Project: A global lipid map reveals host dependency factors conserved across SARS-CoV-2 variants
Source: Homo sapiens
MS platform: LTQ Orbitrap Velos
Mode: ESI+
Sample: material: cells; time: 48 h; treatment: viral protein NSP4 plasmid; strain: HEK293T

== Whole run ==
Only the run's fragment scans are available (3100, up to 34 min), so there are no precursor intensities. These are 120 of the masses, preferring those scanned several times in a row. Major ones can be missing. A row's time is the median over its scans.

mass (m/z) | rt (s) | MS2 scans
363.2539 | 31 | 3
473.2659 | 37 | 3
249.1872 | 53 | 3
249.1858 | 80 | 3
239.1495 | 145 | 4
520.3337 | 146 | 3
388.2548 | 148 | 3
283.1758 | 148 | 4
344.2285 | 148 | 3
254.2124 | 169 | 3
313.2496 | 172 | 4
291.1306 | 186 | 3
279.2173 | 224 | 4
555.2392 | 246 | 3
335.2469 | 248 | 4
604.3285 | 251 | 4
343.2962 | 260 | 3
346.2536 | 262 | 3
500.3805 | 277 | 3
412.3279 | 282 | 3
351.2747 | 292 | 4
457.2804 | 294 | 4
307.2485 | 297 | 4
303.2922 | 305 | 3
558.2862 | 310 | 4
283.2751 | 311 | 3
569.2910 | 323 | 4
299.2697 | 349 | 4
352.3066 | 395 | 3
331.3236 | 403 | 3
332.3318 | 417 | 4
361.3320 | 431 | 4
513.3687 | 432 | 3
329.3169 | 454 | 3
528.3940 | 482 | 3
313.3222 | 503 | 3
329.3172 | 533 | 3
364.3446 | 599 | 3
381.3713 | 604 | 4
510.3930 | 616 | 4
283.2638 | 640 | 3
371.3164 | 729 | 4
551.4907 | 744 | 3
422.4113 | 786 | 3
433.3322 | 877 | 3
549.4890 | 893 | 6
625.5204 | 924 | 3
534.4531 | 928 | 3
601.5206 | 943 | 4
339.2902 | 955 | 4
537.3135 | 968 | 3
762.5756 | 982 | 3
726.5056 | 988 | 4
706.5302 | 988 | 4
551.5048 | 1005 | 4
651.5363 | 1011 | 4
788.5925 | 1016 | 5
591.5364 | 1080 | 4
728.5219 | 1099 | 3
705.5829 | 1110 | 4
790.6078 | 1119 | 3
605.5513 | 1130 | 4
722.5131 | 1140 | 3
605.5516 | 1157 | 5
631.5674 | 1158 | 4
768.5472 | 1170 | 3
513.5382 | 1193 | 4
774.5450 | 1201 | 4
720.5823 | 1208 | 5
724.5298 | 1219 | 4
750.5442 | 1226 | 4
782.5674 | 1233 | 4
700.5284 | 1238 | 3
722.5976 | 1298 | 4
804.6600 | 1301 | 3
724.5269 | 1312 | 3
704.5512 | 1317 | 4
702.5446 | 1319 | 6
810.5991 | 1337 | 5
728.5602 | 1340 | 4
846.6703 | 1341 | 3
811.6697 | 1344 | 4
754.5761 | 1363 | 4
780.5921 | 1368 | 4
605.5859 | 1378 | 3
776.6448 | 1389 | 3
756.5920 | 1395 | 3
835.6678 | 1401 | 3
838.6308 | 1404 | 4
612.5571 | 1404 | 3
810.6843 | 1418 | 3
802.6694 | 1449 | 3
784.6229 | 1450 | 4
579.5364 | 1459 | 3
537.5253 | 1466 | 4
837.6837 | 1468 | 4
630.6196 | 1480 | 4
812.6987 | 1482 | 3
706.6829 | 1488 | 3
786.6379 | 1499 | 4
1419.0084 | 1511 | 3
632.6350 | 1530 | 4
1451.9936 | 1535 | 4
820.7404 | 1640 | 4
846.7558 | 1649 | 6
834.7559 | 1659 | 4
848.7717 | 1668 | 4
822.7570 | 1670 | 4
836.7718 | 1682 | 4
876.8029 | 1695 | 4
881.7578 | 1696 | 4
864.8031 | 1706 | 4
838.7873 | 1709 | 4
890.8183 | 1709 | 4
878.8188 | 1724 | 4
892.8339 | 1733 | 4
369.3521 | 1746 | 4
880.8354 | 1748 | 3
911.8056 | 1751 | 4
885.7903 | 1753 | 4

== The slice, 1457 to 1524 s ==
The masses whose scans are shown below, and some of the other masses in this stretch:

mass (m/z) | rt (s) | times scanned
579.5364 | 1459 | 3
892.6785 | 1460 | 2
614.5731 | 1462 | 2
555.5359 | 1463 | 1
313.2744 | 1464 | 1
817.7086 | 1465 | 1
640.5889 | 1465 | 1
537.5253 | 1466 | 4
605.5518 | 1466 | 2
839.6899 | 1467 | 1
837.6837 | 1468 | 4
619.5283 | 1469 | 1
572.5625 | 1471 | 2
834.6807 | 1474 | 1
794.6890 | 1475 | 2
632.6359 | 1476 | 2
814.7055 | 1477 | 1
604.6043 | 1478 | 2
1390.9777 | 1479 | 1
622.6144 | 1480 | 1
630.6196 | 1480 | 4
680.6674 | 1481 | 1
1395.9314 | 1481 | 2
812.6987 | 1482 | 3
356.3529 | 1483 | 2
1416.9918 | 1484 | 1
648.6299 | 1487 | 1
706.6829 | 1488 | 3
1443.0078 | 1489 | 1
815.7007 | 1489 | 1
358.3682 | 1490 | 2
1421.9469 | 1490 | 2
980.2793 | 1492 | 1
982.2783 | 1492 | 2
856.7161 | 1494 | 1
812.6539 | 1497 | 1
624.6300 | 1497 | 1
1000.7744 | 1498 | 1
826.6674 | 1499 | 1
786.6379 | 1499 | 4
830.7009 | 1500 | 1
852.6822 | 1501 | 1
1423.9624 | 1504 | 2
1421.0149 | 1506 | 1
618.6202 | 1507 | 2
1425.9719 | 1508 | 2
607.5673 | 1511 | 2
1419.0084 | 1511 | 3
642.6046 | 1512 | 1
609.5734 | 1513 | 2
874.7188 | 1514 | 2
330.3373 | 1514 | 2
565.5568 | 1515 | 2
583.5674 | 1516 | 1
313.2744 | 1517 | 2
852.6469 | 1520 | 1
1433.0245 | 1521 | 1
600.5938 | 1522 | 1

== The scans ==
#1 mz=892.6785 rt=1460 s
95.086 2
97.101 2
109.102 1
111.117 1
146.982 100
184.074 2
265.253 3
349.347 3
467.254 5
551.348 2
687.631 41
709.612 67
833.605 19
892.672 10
Likely formula C50H96NO8P ([M+Na]+, ion C50H96NNaO8P+). Class: Glycerophospholipids.
Peak formulas, by exact mass: 146.982: C2H5NaO4P+; 467.254: C23H41NaO6P+; 687.631: C45H83O4+; 833.605: C47H87NaO8P+ (loss of C3H9N); 892.672: C50H96NNaO8P+ precursor

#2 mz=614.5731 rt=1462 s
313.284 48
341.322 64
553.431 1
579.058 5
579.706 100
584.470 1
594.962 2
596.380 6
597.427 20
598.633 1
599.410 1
Best ion formula, uncertain: C37H76NO5+. A better scan would help confirm this. Some main peaks are unassigned, so the spectrum may be mixed.

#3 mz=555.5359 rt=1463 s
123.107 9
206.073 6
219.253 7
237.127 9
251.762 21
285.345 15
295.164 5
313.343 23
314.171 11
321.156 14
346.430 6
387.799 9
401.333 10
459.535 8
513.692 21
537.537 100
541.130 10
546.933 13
Best ion formula, uncertain: C35H71O4+. This ion alone may not settle the call. Some main peaks are unassigned, so the spectrum may be mixed.

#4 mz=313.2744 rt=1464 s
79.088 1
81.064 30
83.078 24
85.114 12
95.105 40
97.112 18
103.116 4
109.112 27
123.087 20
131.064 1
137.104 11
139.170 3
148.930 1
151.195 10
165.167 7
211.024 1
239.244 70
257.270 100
Best ion formula, uncertain: C19H37O3+. A better scan would help confirm this. Some main peaks are unassigned, so the spectrum may be mixed.

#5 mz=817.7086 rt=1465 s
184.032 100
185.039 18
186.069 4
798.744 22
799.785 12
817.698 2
Best ion formula, uncertain: C47H96N2O6P+. The selected precursor is its M+2 isotope peak.

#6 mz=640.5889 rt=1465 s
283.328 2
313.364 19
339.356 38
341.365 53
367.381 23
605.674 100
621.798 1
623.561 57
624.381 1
Best ion formula, uncertain: C39H78NO5+. Some main peaks are unassigned, so the spectrum may be mixed.

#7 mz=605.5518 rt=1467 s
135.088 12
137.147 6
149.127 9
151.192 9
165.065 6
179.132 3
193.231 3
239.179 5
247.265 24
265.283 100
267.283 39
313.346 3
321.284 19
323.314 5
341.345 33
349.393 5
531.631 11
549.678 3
The ion is C39H73O4+. A better scan would help confirm this. Some main peaks are unassigned, so the spectrum may be mixed.

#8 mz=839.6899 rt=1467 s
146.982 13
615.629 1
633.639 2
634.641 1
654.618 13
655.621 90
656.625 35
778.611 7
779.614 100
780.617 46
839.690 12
Best ion formula, uncertain: C47H95N2NaO6P+. The selected precursor is its M+2 isotope peak.

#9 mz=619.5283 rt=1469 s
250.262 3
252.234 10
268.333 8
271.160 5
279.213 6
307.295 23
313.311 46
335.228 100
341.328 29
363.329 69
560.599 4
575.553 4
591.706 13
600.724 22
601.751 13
Best ion formula, uncertain: C37H72NaO5+. This ion alone may not settle the call.

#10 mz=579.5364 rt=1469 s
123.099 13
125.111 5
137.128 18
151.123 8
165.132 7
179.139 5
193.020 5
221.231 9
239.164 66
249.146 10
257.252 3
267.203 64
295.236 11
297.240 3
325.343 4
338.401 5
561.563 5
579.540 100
The ion is C37H71O4+. A better scan would help confirm this.

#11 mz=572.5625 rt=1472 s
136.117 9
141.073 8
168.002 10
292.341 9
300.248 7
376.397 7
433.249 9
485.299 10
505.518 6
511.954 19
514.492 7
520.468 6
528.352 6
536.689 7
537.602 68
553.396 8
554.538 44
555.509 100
Best ion formula, uncertain: C35H74NO4+. A better scan would help confirm this.

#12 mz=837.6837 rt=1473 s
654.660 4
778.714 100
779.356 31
The ion is C47H95N2NaO6P+. A better scan would help confirm this.

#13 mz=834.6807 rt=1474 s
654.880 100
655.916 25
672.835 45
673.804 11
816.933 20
The ion is C48H93NNaO8+. This ion alone may not settle the call.

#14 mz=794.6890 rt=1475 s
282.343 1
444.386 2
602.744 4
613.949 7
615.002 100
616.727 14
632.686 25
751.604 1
The ion is C48H92NO7+. A better scan would help confirm this. Some main peaks are unassigned, so the spectrum may be mixed.

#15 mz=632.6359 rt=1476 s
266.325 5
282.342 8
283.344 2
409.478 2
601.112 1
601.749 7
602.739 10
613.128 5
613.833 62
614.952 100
Reads as inorganic or metal-containing ion.

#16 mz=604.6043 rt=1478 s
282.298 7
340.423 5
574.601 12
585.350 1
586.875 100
The ion is C40H78NO2+. A better scan would help confirm this. Some main peaks are unassigned, so the spectrum may be mixed.

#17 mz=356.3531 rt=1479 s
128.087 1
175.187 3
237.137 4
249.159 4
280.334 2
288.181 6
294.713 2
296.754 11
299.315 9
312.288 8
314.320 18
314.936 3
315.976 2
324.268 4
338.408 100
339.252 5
The ion is C22H46NO2+. A better scan would help confirm this. Some main peaks are unassigned, so the spectrum may be mixed.

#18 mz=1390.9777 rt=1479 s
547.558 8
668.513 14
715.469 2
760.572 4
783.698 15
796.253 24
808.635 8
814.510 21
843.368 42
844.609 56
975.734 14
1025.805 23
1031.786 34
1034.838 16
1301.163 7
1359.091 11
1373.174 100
Best ion formula, uncertain: C75H142NO17P2+. A better scan would help confirm this. Some main peaks are unassigned, so the spectrum may be mixed.

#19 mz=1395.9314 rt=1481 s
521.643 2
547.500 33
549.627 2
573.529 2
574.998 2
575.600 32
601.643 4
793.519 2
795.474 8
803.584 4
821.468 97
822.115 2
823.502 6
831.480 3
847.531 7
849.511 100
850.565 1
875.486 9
Best ion formula, uncertain: C75H138NaO17P2+. A better scan would help confirm this. Some main peaks are unassigned, so the spectrum may be mixed.

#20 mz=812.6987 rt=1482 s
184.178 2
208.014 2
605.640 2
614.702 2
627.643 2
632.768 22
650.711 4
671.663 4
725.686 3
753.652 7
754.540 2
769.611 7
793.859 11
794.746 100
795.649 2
The ion is C48H94NO8+. A better scan would help confirm this. Some main peaks are unassigned, so the spectrum may be mixed.

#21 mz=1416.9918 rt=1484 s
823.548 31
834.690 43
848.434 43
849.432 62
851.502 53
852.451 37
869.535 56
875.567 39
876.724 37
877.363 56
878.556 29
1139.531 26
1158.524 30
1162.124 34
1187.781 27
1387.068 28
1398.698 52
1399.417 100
Best ion formula, uncertain: C77H144NO17P2+. A better scan would help confirm this. Some main peaks are unassigned, so the spectrum may be mixed.

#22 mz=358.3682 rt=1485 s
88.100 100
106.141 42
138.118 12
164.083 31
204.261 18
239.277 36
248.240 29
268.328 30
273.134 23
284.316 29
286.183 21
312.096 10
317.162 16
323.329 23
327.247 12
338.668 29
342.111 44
The ion is C22H48NO2+. A better scan would help confirm this. Some main peaks are unassigned, so the spectrum may be mixed.

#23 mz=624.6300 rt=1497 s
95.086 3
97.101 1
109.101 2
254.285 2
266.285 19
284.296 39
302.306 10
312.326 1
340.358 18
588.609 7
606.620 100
[M+H]+ of Cer 40:0;O2, C40H81NO3; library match, given at the level the spectrum supports. (ceramide).
Peak formulas, by exact mass: 95.086: C7H11+; 97.101: C7H13+; 109.101: C8H13+; 254.285: C17H36N+; 266.285: C18H36N+; 284.296: C18H38NO+; 302.306: C18H40NO2+; 312.326: C20H42NO+; 340.358: C22H46NO+; 588.609: C40H78NO+ (loss of 2 H2O); 606.620: C40H80NO2+ (loss of H2O)

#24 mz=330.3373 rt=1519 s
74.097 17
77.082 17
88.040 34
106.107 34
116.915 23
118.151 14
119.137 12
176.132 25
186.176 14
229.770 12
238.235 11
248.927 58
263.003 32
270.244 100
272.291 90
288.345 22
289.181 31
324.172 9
Best ion formula, uncertain: C20H44NO2+. Some main peaks are unassigned, so the spectrum may be mixed.

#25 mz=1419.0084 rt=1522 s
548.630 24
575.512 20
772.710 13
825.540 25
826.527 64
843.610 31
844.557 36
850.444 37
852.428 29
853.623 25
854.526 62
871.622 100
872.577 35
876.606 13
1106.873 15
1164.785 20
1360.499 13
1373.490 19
Best ion formula, uncertain: C77H146NO17P2+. Some main peaks are unassigned, so the spectrum may be mixed.

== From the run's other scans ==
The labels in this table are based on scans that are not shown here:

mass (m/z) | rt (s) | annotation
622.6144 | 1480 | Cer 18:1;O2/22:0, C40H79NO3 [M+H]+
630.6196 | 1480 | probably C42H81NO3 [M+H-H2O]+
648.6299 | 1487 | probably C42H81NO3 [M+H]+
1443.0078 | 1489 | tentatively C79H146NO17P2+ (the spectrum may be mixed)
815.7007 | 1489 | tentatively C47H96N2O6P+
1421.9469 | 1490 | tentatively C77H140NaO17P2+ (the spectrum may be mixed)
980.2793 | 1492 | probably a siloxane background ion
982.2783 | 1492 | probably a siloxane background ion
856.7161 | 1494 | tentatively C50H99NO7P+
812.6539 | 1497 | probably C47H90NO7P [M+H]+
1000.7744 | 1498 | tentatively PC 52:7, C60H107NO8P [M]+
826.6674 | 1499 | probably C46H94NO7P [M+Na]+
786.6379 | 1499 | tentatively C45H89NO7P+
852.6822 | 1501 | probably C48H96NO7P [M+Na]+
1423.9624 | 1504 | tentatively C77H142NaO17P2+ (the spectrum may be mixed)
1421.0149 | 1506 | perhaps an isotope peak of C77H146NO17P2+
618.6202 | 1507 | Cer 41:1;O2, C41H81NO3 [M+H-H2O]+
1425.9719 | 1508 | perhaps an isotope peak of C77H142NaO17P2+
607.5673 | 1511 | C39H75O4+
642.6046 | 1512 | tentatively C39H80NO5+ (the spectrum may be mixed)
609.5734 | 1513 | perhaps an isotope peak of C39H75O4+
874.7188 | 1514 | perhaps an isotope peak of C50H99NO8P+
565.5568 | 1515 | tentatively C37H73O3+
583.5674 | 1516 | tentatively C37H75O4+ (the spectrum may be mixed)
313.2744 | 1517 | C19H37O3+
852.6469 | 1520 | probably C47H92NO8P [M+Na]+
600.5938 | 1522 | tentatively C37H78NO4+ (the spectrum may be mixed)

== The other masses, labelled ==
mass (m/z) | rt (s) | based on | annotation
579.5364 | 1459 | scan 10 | probably C37H71O4+
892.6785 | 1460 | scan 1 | probably C50H96NO8P [M+Na]+
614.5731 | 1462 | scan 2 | tentatively C37H76NO5+ (the spectrum may be mixed)
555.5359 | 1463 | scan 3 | tentatively C35H71O4+ (the spectrum may be mixed)
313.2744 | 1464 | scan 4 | tentatively C19H37O3+ (the spectrum may be mixed)
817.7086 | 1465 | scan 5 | perhaps an isotope peak of C47H96N2O6P+
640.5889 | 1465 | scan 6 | tentatively C39H78NO5+ (the spectrum may be mixed)
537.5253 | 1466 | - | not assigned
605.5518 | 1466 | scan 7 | probably C39H73O4+ (the spectrum may be mixed)
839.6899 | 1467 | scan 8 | perhaps an isotope peak of C47H95N2NaO6P+
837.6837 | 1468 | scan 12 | probably C47H95N2NaO6P+
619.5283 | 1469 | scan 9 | tentatively C37H72NaO5+
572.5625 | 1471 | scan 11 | tentatively C35H74NO4+
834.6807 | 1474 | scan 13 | probably C48H93NNaO8+
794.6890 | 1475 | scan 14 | probably C48H92NO7+ (the spectrum may be mixed)
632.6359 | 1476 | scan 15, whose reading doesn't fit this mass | not assigned
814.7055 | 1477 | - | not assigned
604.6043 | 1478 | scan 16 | probably C40H78NO2+ (the spectrum may be mixed)
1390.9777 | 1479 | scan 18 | tentatively C75H142NO17P2+ (the spectrum may be mixed)
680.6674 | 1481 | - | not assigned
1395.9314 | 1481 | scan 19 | tentatively C75H138NaO17P2+ (the spectrum may be mixed)
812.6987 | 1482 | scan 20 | probably C48H94NO8+ (the spectrum may be mixed)
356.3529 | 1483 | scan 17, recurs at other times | probably C22H46NO2+ (the spectrum may be mixed) (perhaps background, or a peak's tail)
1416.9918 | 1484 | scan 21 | tentatively C77H144NO17P2+ (the spectrum may be mixed)
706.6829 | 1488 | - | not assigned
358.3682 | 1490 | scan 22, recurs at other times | probably C22H48NO2+ (the spectrum may be mixed) (perhaps background, or a peak's tail)
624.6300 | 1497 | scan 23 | putatively Cer 40:0;O2, C40H81NO3 [M+H]+
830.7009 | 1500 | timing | probably [M+H]+ of the molecule that gives 852.6822 (C48H96NO7P)
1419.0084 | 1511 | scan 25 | tentatively C77H146NO17P2+ (the spectrum may be mixed)
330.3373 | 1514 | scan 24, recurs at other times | tentatively C20H44NO2+ (the spectrum may be mixed) (perhaps background, or a peak's tail)
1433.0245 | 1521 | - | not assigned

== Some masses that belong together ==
- At 1501 s, 2 masses probably come from one molecule, C48H96NO7P: 852.6822 [M+Na]+ and 830.7009 [M+H]+.